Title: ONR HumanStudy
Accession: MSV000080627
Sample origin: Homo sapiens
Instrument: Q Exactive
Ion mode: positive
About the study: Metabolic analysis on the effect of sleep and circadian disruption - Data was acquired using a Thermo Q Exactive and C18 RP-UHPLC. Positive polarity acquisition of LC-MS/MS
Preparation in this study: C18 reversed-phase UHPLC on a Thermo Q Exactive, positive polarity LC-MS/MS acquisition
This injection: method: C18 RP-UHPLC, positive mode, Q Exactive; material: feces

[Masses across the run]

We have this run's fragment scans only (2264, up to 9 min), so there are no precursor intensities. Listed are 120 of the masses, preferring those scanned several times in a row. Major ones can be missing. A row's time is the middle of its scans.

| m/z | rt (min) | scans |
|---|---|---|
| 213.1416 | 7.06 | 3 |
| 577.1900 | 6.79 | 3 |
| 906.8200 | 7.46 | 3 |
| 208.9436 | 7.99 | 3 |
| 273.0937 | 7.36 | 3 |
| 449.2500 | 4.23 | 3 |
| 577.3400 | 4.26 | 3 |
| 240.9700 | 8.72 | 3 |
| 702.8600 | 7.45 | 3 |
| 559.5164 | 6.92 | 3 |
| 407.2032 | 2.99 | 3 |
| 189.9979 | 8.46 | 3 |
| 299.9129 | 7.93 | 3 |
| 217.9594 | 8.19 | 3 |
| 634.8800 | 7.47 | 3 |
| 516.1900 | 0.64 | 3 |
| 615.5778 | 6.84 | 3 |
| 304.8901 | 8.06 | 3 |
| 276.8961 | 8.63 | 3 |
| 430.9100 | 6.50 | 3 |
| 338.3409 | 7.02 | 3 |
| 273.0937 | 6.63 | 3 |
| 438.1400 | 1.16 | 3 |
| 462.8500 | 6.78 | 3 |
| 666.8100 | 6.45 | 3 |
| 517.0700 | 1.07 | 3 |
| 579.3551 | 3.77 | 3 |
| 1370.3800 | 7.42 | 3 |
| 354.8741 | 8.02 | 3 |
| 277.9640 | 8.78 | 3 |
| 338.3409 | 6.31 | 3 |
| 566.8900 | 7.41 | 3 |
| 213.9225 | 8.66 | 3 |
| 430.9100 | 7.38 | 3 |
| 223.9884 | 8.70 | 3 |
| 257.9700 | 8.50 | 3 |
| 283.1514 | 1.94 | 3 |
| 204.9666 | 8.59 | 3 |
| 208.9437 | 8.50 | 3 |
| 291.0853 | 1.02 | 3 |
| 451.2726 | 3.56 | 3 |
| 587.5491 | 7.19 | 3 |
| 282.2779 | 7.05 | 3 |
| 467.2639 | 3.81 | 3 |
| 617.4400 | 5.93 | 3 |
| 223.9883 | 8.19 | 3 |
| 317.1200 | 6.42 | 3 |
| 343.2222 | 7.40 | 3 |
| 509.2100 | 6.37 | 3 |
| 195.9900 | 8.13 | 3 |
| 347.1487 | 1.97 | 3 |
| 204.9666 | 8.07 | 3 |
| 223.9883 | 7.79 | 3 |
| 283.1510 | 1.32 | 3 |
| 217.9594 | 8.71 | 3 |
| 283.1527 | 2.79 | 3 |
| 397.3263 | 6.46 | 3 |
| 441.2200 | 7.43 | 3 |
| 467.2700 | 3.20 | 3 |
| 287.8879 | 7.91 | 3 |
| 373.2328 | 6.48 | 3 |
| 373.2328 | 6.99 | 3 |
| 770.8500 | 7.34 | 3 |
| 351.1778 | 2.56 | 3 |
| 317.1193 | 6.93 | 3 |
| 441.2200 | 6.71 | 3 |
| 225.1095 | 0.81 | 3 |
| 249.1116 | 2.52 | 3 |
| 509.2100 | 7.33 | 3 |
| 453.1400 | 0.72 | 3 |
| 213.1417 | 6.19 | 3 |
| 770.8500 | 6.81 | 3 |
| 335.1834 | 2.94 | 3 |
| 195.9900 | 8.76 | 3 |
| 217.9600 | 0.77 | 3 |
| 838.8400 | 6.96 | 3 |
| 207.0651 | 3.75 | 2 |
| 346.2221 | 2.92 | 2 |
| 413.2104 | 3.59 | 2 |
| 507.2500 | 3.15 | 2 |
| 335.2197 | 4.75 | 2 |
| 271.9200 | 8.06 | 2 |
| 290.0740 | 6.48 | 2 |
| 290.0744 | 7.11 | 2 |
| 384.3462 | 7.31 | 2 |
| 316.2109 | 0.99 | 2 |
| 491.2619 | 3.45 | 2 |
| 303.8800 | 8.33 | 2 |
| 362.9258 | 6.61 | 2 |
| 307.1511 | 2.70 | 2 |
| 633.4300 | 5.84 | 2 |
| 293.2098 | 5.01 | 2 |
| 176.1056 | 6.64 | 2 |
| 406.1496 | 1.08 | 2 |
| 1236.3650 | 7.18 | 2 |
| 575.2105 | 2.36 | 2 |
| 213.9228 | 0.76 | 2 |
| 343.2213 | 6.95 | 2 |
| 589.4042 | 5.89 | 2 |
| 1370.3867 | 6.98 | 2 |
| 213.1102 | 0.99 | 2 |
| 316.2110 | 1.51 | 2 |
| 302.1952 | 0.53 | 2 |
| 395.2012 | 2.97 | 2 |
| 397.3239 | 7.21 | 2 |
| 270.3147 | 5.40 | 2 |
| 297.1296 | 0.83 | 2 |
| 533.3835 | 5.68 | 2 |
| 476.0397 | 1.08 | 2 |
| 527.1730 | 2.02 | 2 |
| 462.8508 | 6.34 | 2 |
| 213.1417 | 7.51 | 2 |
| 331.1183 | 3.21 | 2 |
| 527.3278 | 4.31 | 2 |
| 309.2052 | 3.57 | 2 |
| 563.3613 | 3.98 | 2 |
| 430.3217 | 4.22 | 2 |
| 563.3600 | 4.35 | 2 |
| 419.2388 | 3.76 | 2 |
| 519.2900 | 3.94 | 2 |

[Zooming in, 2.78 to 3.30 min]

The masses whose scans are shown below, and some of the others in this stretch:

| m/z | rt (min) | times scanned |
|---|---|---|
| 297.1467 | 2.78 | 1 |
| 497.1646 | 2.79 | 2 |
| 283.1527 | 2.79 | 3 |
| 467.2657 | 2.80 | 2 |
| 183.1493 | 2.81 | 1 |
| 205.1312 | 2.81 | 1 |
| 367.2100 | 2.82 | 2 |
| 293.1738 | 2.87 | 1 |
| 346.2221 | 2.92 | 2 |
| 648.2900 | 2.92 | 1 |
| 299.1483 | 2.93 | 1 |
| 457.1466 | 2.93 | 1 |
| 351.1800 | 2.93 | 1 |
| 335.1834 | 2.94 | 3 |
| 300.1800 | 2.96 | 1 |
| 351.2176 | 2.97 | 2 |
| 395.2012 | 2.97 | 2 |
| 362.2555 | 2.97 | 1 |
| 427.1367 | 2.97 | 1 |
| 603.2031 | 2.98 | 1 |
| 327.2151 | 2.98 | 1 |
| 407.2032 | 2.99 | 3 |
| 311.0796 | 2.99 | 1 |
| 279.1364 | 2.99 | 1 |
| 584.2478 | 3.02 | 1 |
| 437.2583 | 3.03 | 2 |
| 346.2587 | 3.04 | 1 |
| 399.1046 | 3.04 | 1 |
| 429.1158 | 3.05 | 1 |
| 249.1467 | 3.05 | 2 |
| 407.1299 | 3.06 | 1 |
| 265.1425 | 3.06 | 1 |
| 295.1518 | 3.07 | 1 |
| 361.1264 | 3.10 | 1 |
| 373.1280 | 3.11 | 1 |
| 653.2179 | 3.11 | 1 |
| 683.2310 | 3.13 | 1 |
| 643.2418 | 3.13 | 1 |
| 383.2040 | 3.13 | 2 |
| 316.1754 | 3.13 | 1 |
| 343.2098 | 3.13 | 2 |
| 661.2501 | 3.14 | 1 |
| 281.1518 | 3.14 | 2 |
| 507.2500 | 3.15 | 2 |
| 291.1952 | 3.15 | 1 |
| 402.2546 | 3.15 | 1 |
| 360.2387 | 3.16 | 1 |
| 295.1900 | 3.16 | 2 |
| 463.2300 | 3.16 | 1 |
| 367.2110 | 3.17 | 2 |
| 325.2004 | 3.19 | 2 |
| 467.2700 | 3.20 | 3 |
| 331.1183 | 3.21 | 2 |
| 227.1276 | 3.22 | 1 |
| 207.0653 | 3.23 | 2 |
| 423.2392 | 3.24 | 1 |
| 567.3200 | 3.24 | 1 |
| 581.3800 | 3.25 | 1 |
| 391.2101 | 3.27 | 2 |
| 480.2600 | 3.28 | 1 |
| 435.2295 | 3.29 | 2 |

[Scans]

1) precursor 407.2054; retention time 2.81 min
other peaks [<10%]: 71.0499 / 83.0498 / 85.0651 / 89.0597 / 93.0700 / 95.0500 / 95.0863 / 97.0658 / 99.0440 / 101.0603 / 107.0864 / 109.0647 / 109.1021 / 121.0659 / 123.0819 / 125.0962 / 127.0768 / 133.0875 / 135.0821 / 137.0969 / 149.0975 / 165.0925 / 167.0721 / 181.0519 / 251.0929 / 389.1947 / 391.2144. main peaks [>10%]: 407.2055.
Ion C20H32NaO7+, likely [M+Na]+ of C20H32O7; structure open. A better scan would help confirm this.
Peak formulas, by exact mass: 407.2055: C20H32NaO7+ precursor | 389.1947: C20H30NaO6+ (H2O lost) | 251.0929: C13H15O5+ | 165.0925: C10H13O2+ | 149.0975: C10H13O+ | 137.0969: C9H13O+ | 135.0821: C9H11O+ | 133.0875: C6H13O3+ | 127.0768: C7H11O2+ | 121.0659: C8H9O+ | 109.1021: C8H13+ | 109.0647: C7H9O+ | 107.0864: C8H11+ | 101.0603: C5H9O2+ | 99.0440: C5H7O2+ | 97.0658: C6H9O+ | 95.0863: C7H11+ | 95.0500: C6H7O+ | 93.0700: C7H9+ | 89.0597: C4H9O2+ | 85.0651: C5H9O+ | 83.0498: C5H7O+ | 71.0499: C4H7O+

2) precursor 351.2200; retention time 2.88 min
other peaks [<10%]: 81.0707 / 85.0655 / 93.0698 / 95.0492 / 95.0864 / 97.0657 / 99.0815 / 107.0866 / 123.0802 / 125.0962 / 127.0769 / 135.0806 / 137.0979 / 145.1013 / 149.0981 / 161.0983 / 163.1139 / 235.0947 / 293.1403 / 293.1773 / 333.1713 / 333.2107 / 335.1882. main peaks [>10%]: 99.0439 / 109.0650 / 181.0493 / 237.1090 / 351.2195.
Ion formula probably C20H31O5+. A better scan would help confirm this.
Peak formulas, by exact mass: 351.2195: C20H31O5+ precursor | 335.1882: C19H27O5+ (CH4 lost) | 293.1773: C17H25O4+ (C3H6O lost) | 293.1403: C16H21O5+ (C4H10 lost) | 235.0947: C13H15O4+ (C7H16O lost) | 181.0493: C9H9O4+ (C11H22O lost) | 145.1013: C11H13+ | 135.0806: C9H11O+ | 127.0769: C7H11O2+ | 109.0650: C7H9O+ | 107.0866: C8H11+ | 99.0815: C6H11O+ | 99.0439: C5H7O2+ | 97.0657: C6H9O+ | 95.0864: C7H11+ | 95.0492: C6H7O+ | 93.0698: C7H9+ | 85.0655: C5H9O+ | 81.0707: C6H9+

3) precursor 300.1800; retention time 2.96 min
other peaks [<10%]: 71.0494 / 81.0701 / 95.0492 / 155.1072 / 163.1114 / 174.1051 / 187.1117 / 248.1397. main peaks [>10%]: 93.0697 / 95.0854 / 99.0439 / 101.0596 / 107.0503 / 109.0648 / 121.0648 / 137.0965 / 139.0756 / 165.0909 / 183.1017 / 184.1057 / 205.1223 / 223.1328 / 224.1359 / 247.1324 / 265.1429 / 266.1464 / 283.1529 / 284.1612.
Ion C15H26NO5+, likely [M+NH4]+ of C15H22O5; structure open.
Peak formulas, by exact mass: 283.1529: C15H23O5+ (NH3 lost) | 265.1429: C15H21O4+ (H2O + NH3 lost) | 247.1324: C15H19O3+ (2 H2O + NH3 lost) | 223.1328: C13H19O3+ (C2H7NO2 lost) | 205.1223: C13H17O2+ | 187.1117: C13H15O+ | 183.1017: C10H15O3+ (C5H11NO2 lost) | 165.0909: C10H13O2+ (C5H13NO3 lost) | 163.1114: C11H15O+ (C4H11NO4 lost) | 155.1072: C9H15O2+ (C6H11NO3 lost) | 139.0756: C8H11O2+ (C7H15NO3 lost) | 137.0965: C9H13O+ (C6H13NO4 lost) | 121.0648: C8H9O+ (C7H17NO4 lost) | 109.0648: C7H9O+ (C8H17NO4 lost) | 107.0503: C7H7O+ (C8H19NO4 lost) | 101.0596: C5H9O2+ (C10H17NO3 lost) | 99.0439: C5H7O2+ | 95.0854: C7H11+ | 95.0492: C6H7O+ | 93.0697: C7H9+ | 81.0701: C6H9+ | 71.0494: C4H7O+

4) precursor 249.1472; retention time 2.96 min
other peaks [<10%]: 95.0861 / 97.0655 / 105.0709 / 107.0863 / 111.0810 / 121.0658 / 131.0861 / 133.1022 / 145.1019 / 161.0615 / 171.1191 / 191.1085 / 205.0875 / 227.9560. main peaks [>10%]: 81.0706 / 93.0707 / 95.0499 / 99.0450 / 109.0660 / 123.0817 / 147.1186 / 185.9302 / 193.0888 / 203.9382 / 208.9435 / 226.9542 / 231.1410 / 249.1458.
Ion C15H21O3+, likely [M+H]+ of C15H20O3; structure open. Much of the strong signal is not assigned to this ion.

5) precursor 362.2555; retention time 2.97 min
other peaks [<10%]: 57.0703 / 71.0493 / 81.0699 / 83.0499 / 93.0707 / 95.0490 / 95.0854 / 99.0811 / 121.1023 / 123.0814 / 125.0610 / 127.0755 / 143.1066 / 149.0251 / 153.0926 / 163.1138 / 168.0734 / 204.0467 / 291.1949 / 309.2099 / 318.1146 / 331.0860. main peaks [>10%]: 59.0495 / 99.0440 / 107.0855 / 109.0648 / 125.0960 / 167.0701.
Ion C18H36NO6+, likely [M+NH4]+ of C18H32O6; structure open.
Peak formulas, by exact mass: 291.1949: C18H27O3+ | 167.0701: C9H11O3+ | 153.0926: C9H13O2+ | 143.1066: C8H15O2+ | 127.0755: C7H11O2+ | 125.0610: C7H9O2+ | 121.1023: C9H13+ | 109.0648: C7H9O+ | 107.0855: C8H11+ | 99.0811: C6H11O+ | 99.0440: C5H7O2+ | 95.0854: C7H11+ | 95.0490: C6H7O+ | 93.0707: C7H9+ | 83.0499: C5H7O+ | 81.0699: C6H9+ | 71.0493: C4H7O+ | 59.0495: C3H7O+ | 57.0703: C4H9+
Chance of each structure for C18H32O6 [M+NH4]+: delta14-10-PhytoF, CCC(O)C=CC1OC(C(O)CCCCCCCC(=O)O)CC1O 6% | delta14-9-PhytoF, CCC(O)C=CC(O)C1CC(O)C(CCCCCCCC(=O)O)O1 5% | FA 18:2+4O, CCC(O)C1CC(O)C(C=CC(O)CCCCCCCC(=O)O)O1 4% | other 85%

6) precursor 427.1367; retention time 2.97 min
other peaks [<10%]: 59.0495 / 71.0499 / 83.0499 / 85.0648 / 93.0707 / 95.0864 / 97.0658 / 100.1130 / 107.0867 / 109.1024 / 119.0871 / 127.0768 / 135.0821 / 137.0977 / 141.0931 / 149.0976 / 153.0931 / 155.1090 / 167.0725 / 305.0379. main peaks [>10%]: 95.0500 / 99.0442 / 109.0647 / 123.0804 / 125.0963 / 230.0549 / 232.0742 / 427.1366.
Ion C21H24NaO8+, likely [M+Na]+ of C21H24O8; structure open.
Peak formulas, by exact mass: 427.1366: C21H24NaO8+ precursor | 149.0976: C10H13O+ | 137.0977: C9H13O+ | 135.0821: C9H11O+ | 127.0768: C7H11O2+ | 119.0871: C9H11+ | 109.1024: C8H13+ | 109.0647: C7H9O+ | 107.0867: C8H11+ | 99.0442: C5H7O2+ | 97.0658: C6H9O+ | 95.0864: C7H11+ | 95.0500: C6H7O+ | 93.0707: C7H9+ | 85.0648: C5H9O+ | 83.0499: C5H7O+ | 71.0499: C4H7O+ | 59.0495: C3H7O+
Chance of each structure for C21H24O8 [M+Na]+: COC(=O)C=Cc1ccc(OC(CO)C(O)c2ccc(O)c(OC)c2)c(OC)c1 7% | armaosigenin, COc1cc(C(O)C(CO)Oc2c(OC)cc(C=CC=O)cc2OC)ccc1O 5% | other 88%

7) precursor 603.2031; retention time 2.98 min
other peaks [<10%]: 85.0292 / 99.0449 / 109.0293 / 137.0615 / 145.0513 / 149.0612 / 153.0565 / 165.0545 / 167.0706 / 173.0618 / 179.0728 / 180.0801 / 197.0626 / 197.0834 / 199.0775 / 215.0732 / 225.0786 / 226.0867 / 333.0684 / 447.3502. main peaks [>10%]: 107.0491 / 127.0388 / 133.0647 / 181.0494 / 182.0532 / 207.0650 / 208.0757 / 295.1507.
Ion C30H35O13+, likely [M+H]+ of C30H34O13; structure open.
Peak formulas, by exact mass: 333.0684: C9H17O13+ | 295.1507: C23H19+ | 207.0650: C11H11O4+ | 181.0494: C9H9O4+ | 167.0706: C9H11O3+ | 165.0545: C9H9O3+ | 133.0647: C9H9O+ | 127.0388: C6H7O3+ | 109.0293: C6H5O2+ | 107.0491: C7H7O+ | 99.0449: C5H7O2+ | 85.0292: C4H5O2+

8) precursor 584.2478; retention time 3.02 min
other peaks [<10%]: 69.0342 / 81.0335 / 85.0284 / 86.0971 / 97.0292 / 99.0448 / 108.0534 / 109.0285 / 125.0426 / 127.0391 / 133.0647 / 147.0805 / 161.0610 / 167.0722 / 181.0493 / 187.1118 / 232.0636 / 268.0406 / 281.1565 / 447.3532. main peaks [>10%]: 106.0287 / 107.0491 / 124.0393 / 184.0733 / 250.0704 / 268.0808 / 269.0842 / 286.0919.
The ion is C31H38NO10+.
Peak formulas, by exact mass: 286.0919: C12H16NO7+ | 268.0808: C12H14NO6+ | 250.0704: C12H12NO5+ | 187.1118: C13H15O+ | 181.0493: C9H9O4+ | 147.0805: C10H11O+ | 133.0647: C9H9O+ | 127.0391: C6H7O3+ | 124.0393: C6H6NO2+ | 109.0285: C6H5O2+ | 107.0491: C7H7O+ | 106.0287: C6H4NO+ | 85.0284: C4H5O2+ | 81.0335: C5H5O+

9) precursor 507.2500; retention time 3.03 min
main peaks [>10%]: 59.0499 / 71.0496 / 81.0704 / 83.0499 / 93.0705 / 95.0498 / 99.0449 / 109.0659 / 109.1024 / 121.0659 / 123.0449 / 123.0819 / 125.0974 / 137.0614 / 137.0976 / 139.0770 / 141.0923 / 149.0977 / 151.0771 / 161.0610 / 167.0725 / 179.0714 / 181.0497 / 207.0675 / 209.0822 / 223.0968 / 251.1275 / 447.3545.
Small ions: 141.0923 C8H13O2+, 137.0976 C9H13O+, 109.1024 C8H13+, 93.0705 C7H9+, 81.0704 C6H9+, 59.0499 C3H7O+.

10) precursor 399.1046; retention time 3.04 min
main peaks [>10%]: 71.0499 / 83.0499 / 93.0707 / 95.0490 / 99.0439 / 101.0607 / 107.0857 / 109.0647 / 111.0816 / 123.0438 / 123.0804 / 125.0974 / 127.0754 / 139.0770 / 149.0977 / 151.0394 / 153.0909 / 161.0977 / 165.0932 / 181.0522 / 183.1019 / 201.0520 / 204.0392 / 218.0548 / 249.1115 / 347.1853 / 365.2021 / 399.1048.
Ion C19H20NaO8+, likely [M+Na]+ of C19H20O8; structure open.
Peak formulas, by exact mass: 399.1048: C19H20NaO8+ precursor | 201.0520: C10H10NaO3+ (C9H10O5 lost) | 183.1019: C10H15O3+ | 161.0977: C11H13O+ | 153.0909: C9H13O2+ | 151.0394: C8H7O3+ | 127.0754: C7H11O2+ | 123.0438: C7H7O2+ | 111.0816: C7H11O+ | 109.0647: C7H9O+ | 107.0857: C8H11+ | 101.0607: C5H9O2+ | 99.0439: C5H7O2+ | 95.0490: C6H7O+ | 93.0707: C7H9+ | 83.0499: C5H7O+ | 71.0499: C4H7O+

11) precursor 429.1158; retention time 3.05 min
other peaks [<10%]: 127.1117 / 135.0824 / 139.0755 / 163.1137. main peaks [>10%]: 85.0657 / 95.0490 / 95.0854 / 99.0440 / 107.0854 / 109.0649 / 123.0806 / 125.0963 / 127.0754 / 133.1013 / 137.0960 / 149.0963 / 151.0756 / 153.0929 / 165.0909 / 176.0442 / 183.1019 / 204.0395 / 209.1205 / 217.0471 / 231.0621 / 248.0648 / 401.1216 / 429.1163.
Ion C20H22NaO9+, likely [M+Na]+ of C20H22O9; structure open.
Peak formulas, by exact mass: 429.1163: C20H22NaO9+ precursor | 401.1216: C19H22NaO8+ (CO lost) | 231.0621: C11H12NaO4+ (C9H10O5 lost) | 183.1019: C10H15O3+ | 165.0909: C10H13O2+ | 151.0756: C9H11O2+ | 149.0963: C10H13O+ | 139.0755: C8H11O2+ | 137.0960: C9H13O+ | 133.1013: C10H13+ | 127.1117: C8H15O+ | 127.0754: C7H11O2+ | 109.0649: C7H9O+ | 107.0854: C8H11+ | 99.0440: C5H7O2+ | 95.0854: C7H11+ | 95.0490: C6H7O+ | 85.0657: C5H9O+
Chance of each structure for C20H22O9 [M+Na]+: COc1cc(C(=O)C(CO)Oc2c(OC)cc(C=O)cc2OC)cc(OC)c1O (in silico) 13% | other 87%

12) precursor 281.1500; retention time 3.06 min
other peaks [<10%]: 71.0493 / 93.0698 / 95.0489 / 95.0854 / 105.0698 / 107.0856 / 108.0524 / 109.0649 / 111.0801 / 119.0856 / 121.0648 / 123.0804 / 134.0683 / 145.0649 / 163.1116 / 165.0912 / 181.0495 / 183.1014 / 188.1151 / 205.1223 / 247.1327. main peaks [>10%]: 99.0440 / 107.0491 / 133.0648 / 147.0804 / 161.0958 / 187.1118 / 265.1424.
The ion is C19H21O2+.
Peak formulas, by exact mass: 205.1223: C13H17O2+ (C6H4 lost) | 187.1118: C13H15O+ (C6H6O lost) | 165.0912: C10H13O2+ (C9H8 lost) | 163.1116: C11H15O+ (C8H6O lost) | 161.0958: C11H13O+ (C8H8O lost) | 147.0804: C10H11O+ (C9H10O lost) | 145.0649: C10H9O+ (C9H12O lost) | 133.0648: C9H9O+ (C10H12O lost) | 121.0648: C8H9O+ (C11H12O lost) | 119.0856: C9H11+ (C10H10O2 lost) | 109.0649: C7H9O+ (C12H12O lost) | 107.0856: C8H11+ (C11H10O2 lost) | 107.0491: C7H7O+ (C12H14O lost) | 105.0698: C8H9+ (C11H12O2 lost) | 99.0440: C5H7O2+ (C14H14 lost) | 95.0854: C7H11+ (C12H10O2 lost) | 95.0489: C6H7O+ (C13H14O lost) | 93.0698: C7H9+ (C12H12O2 lost) | 71.0493: C4H7O+

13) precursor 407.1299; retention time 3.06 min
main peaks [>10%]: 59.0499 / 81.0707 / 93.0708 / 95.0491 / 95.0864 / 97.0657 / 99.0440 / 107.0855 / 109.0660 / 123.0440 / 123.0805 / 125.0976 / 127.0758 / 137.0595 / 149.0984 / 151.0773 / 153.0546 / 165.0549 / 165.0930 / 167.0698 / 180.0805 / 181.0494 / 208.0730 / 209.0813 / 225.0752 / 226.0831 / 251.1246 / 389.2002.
Ion C20H23O9+, likely [M+H]+ of C20H22O9; structure open.
Peak formulas, by exact mass: 225.0752: C11H13O5+ (C9H10O4 lost) | 209.0813: C11H13O4+ (C9H10O5 lost) | 181.0494: C9H9O4+ | 167.0698: C9H11O3+ | 165.0549: C9H9O3+ | 153.0546: C8H9O3+ | 137.0595: C8H9O2+ | 127.0758: C7H11O2+ | 123.0440: C7H7O2+ | 109.0660: C7H9O+ | 107.0855: C8H11+ | 99.0440: C5H7O2+ | 97.0657: C6H9O+ | 95.0864: C7H11+ | 95.0491: C6H7O+ | 93.0708: C7H9+ | 81.0707: C6H9+ | 59.0499: C3H7O+
Chance of each structure for C20H22O9 [M+H]+: COc1cc(C(=O)C(CO)Oc2c(OC)cc(C=O)cc2OC)cc(OC)c1O (in silico) 13% | other 87%

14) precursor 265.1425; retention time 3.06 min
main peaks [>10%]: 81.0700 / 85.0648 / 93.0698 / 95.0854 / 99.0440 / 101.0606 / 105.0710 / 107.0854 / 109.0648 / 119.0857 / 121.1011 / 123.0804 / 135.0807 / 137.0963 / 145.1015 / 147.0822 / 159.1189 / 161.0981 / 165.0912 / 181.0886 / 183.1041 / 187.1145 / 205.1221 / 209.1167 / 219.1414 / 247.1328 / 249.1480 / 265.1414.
The ion is C15H21O4+.
Peak formulas, by exact mass: 265.1414: C15H21O4+ precursor | 247.1328: C15H19O3+ (H2O lost) | 209.1167: C12H17O3+ (C3H4O lost) | 205.1221: C13H17O2+ (C2H4O2 lost) | 165.0912: C10H13O2+ (C5H8O2 lost) | 145.1015: C11H13+ (C4H8O4 lost) | 137.0963: C9H13O+ (C6H8O3 lost) | 135.0807: C9H11O+ (C6H10O3 lost) | 121.1011: C9H13+ (C6H8O4 lost) | 119.0857: C9H11+ (C6H10O4 lost) | 109.0648: C7H9O+ (C8H12O3 lost) | 107.0854: C8H11+ (C7H10O4 lost) | 105.0710: C8H9+ (C7H12O4 lost) | 101.0606: C5H9O2+ (C10H12O2 lost) | 99.0440: C5H7O2+ (C10H14O2 lost) | 95.0854: C7H11+ (C8H10O4 lost) | 93.0698: C7H9+ (C8H12O4 lost) | 85.0648: C5H9O+ (C10H12O3 lost) | 81.0700: C6H9+ (C9H12O4 lost)

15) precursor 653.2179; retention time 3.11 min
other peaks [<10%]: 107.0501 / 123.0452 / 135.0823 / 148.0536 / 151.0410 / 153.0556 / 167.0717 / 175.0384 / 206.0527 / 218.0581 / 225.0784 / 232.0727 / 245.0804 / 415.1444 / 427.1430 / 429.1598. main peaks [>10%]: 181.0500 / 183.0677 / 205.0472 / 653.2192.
Ion C32H38NaO13+, likely [M+Na]+ of C32H38O13; structure open. Likely class: Furanoid lignans.
Peak formulas, by exact mass: 653.2192: C32H38NaO13+ precursor | 205.0472: C9H10NaO4+ | 181.0500: C9H9O4+ | 175.0384: C10H7O3+ | 167.0717: C9H11O3+

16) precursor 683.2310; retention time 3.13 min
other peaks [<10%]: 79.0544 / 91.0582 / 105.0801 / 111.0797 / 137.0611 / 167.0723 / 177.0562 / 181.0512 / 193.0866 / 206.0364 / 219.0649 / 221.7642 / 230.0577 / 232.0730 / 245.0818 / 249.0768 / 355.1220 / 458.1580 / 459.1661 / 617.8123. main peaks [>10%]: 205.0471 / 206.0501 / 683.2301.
Ion C33H40NaO14+, likely [M+Na]+ of C33H40O14; structure open. Likely class: Furanoid lignans. Another ion of the same compound would help confirm this.
Peak formulas, by exact mass: 683.2301: C33H40NaO14+ precursor | 249.0768: C13H13O5+ | 245.0818: C14H13O4+ | 205.0471: C9H10NaO4+ | 181.0512: C9H9O4+

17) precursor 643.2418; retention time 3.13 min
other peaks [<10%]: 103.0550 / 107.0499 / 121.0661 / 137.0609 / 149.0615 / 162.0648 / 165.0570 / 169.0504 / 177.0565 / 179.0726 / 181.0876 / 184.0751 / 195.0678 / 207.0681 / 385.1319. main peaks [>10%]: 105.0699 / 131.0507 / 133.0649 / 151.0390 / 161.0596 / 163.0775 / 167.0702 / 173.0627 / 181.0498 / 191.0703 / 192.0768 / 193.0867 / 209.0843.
Ion C33H39O13+, likely [M+H]+ of C33H38O13; structure open.
Peak formulas, by exact mass: 193.0867: C11H13O3+ | 191.0703: C11H11O3+ | 181.0876: C10H13O3+ | 181.0498: C9H9O4+ | 169.0504: C8H9O4+ | 167.0702: C9H11O3+ | 161.0596: C10H9O2+ | 151.0390: C8H7O3+ | 137.0609: C8H9O2+ | 133.0649: C9H9O+ | 131.0507: C9H7O+ | 121.0661: C8H9O+ | 107.0499: C7H7O+ | 105.0699: C8H9+

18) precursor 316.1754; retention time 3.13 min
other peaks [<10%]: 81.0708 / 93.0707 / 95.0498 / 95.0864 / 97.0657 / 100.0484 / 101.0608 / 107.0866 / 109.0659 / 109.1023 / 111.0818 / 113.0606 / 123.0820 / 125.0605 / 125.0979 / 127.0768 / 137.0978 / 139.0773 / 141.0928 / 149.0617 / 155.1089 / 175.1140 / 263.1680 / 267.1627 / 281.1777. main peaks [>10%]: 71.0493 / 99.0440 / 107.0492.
Ion C15H26NO6+, likely [M+NH4]+ of C15H22O6; structure open.
Peak formulas, by exact mass: 127.0768: C7H11O2+ (C8H15NO4 lost) | 125.0605: C7H9O2+ (C8H17NO4 lost) | 113.0606: C6H9O2+ | 111.0818: C7H11O+ | 109.1023: C8H13+ | 109.0659: C7H9O+ | 107.0866: C8H11+ | 107.0492: C7H7O+ | 101.0608: C5H9O2+ | 99.0440: C5H7O2+ | 97.0657: C6H9O+ | 95.0864: C7H11+ | 95.0498: C6H7O+ | 93.0707: C7H9+ | 81.0708: C6H9+ | 71.0493: C4H7O+

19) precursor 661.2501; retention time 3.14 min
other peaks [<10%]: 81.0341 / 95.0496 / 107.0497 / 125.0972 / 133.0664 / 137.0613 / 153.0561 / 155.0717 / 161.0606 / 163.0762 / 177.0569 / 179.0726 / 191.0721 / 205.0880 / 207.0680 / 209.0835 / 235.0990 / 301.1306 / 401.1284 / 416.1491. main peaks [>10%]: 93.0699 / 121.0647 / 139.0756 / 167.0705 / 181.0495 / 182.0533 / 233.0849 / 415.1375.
Comes out with scan 16, and the two masses fit one molecule, C33H40O14, as [M+Na]+ there and [M+H]+ here. So this ion is probably C33H41O14+.
Peak formulas, by exact mass: 415.1375: C22H23O8+ | 181.0495: C9H9O4+ | 167.0705: C9H11O3+ | 139.0756: C8H11O2+ | 137.0613: C8H9O2+ | 133.0664: C9H9O+ | 121.0647: C8H9O+ | 107.0497: C7H7O+ | 93.0699: C7H9+

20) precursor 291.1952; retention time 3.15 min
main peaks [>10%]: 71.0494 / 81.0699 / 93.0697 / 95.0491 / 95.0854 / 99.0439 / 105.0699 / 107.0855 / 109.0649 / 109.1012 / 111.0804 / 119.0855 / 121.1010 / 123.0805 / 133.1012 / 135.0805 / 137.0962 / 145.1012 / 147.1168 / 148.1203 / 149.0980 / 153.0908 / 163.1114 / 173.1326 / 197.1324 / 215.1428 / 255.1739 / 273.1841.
Ion C18H27O3+, likely [M+H]+ of C18H26O3; structure open.
Peak formulas, by exact mass: 273.1841: C18H25O2+ (H2O lost) | 255.1739: C18H23O+ (2 H2O lost) | 215.1428: C15H19O+ (C3H8O2 lost) | 197.1324: C15H17+ | 173.1326: C13H17+ (C5H10O3 lost) | 163.1114: C11H15O+ (C7H12O2 lost) | 153.0908: C9H13O2+ (C9H14O lost) | 147.1168: C11H15+ (C7H12O3 lost) | 145.1012: C11H13+ (C7H14O3 lost) | 137.0962: C9H13O+ (C9H14O2 lost) | 135.0805: C9H11O+ (C9H16O2 lost) | 133.1012: C10H13+ (C8H14O3 lost) | 121.1010: C9H13+ (C9H14O3 lost) | 119.0855: C9H11+ (C9H16O3 lost) | 111.0804: C7H11O+ (C11H16O2 lost) | 109.1012: C8H13+ (C10H14O3 lost) | 109.0649: C7H9O+ (C11H18O2 lost) | 107.0855: C8H11+ (C10H16O3 lost) | 105.0699: C8H9+ (C10H18O3 lost) | 99.0439: C5H7O2+ (C13H20O lost) | 95.0854: C7H11+ (C11H16O3 lost) | 95.0491: C6H7O+ (C12H20O2 lost) | 93.0697: C7H9+ (C11H18O3 lost) | 81.0699: C6H9+ | 71.0494: C4H7O+

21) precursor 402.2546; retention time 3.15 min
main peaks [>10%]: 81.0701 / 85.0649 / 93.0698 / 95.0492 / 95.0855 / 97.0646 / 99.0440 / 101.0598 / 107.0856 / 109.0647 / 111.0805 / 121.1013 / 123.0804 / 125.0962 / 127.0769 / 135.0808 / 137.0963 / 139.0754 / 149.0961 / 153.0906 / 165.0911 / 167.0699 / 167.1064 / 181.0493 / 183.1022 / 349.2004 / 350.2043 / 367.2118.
Small ions: 127.0769 C7H11O2+, 81.0701 C6H9+.

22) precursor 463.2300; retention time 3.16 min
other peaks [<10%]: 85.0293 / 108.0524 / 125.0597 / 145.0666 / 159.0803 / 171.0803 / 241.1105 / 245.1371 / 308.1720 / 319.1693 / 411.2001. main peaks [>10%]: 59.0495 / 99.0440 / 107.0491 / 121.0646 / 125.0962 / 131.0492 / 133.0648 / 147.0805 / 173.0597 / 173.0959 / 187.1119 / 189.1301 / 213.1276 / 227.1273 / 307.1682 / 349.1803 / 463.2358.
Level 3: C25H34O8 | [M+H]+ | 2-[1,7-bis(4-hydroxyphenyl)heptan-3-yloxy]-6-(hydroxymethyl)oxane-3,4,5-triol or isomer | OCC1OC(OC(CCCCc2ccc(O)cc2)CCc2ccc(O)cc2)C(O)C(O)C1O.
Peak formulas, by exact mass: 463.2358: C25H35O8+ precursor | 349.1803: C23H25O3+ | 319.1693: C22H23O2+ | 213.1276: C15H17O+ | 187.1119: C13H15O+ | 173.0959: C12H13O+ | 173.0597: C11H9O2+ | 171.0803: C12H11O+ | 159.0803: C11H11O+ | 147.0805: C10H11O+ | 133.0648: C9H9O+ | 131.0492: C9H7O+ | 121.0646: C8H9O+ | 107.0491: C7H7O+ | 85.0293: C4H5O2+

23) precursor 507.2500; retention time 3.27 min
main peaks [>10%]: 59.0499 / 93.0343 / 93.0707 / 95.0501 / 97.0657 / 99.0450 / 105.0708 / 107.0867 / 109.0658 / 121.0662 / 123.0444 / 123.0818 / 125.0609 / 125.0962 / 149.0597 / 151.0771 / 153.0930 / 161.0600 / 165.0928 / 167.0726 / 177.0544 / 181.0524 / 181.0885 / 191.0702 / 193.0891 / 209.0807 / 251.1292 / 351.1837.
Small ions: 107.0867 C8H11+, 93.0707 C7H9+, 59.0499 C3H7O+.

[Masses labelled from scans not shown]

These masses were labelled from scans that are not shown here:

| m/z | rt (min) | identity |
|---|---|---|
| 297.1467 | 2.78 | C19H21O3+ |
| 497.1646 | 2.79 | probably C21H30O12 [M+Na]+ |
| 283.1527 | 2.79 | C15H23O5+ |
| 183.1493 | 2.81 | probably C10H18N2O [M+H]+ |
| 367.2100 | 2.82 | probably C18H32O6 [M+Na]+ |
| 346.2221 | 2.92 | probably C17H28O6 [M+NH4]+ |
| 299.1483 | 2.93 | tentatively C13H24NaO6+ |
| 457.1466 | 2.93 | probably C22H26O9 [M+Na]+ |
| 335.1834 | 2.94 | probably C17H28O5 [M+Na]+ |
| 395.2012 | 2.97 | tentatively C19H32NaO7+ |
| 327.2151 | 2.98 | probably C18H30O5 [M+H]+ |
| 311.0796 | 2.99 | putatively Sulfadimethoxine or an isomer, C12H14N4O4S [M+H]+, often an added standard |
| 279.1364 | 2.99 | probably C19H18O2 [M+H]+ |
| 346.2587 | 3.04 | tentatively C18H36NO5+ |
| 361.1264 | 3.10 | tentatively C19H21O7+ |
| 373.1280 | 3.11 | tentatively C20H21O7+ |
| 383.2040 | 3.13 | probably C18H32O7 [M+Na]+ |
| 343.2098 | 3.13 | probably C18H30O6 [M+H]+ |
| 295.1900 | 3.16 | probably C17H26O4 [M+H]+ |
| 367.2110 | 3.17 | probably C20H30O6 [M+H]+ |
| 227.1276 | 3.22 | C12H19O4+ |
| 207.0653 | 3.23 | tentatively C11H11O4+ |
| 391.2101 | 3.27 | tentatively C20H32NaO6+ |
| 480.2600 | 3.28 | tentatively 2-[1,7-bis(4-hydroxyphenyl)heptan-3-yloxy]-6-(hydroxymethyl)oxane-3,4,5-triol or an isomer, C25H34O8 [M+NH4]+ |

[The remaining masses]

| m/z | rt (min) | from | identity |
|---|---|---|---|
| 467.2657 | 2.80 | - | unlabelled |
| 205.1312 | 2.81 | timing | probably [M+Na]+ of the molecule that gives 183.1493 (C10H18N2O) |
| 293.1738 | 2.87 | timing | probably [M+H-2H2O]+ of the molecule that gives 346.2221 (C17H28O6) |
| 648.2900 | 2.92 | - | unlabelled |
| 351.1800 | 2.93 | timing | probably [M+Na]+ of the molecule that gives 346.2221 (C17H28O6) |
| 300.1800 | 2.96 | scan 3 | probably C15H22O5 [M+NH4]+ |
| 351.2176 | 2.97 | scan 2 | tentatively C20H31O5+ |
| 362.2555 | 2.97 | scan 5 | probably C18H32O6 [M+NH4]+ |
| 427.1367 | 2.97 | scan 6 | probably C21H24O8 [M+Na]+ |
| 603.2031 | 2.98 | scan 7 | probably C30H34O13 [M+H]+ |
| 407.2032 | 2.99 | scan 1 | probably C20H32O7 [M+Na]+ |
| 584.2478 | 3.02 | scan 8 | C31H38NO10+ |
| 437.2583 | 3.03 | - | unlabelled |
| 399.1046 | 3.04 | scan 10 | probably C19H20O8 [M+Na]+ |
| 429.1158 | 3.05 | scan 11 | probably C20H22O9 [M+Na]+ |
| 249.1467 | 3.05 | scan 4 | probably C15H20O3 [M+H]+ (the spectrum may be mixed) |
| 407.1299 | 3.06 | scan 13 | probably C20H22O9 [M+H]+ |
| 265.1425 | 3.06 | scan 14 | C15H21O4+ |
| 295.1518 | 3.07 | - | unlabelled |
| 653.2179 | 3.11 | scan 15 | probably C32H38O13 [M+Na]+ |
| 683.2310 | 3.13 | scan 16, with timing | probably [M+Na]+ of the molecule that gives 661.2501 (C33H40O14) |
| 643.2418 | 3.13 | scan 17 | probably C33H38O13 [M+H]+ |
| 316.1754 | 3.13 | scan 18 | probably C15H22O6 [M+NH4]+ |
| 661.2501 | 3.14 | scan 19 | probably C33H40O14 [M+H]+ |
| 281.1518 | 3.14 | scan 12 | C19H21O2+ |
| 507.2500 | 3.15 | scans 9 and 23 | unlabelled |
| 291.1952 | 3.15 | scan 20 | probably C18H26O3 [M+H]+ |
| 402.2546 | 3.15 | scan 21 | unlabelled |
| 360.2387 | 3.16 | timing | probably [M+NH4]+ of the molecule that gives 343.2098 (C18H30O6) |
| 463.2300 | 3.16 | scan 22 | tentatively 2-[1,7-bis(4-hydroxyphenyl)heptan-3-yloxy]-6-(hydroxymethyl)oxane-3,4,5-triol or an isomer, C25H34O8 [M+H]+ |
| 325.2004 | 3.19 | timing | probably [M+H-H2O]+ of the molecule that gives 343.2098 (C18H30O6) |
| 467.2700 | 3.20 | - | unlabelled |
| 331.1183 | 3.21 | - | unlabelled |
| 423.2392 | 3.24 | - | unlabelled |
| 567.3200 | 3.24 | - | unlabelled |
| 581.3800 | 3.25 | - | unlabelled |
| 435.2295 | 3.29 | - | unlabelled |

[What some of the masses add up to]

- At 2.81 min, 2 masses probably come from one molecule, C10H18N2O: 183.1493 [M+H]+ and 205.1312 [M+Na]+.
- At 2.92 min, 3 masses probably come from one molecule, C17H28O6: 346.2221 [M+NH4]+, 351.1800 [M+Na]+ and 293.1738 [M+H-2H2O]+.
- At 3.13 min, 3 masses probably come from one molecule, C18H30O6: 343.2098 [M+H]+, 360.2387 [M+NH4]+ and 325.2004 [M+H-H2O]+.
- At 3.14 min, 2 masses probably come from one molecule, C33H40O14: 661.2501 [M+H]+ and 683.2310 [M+Na]+.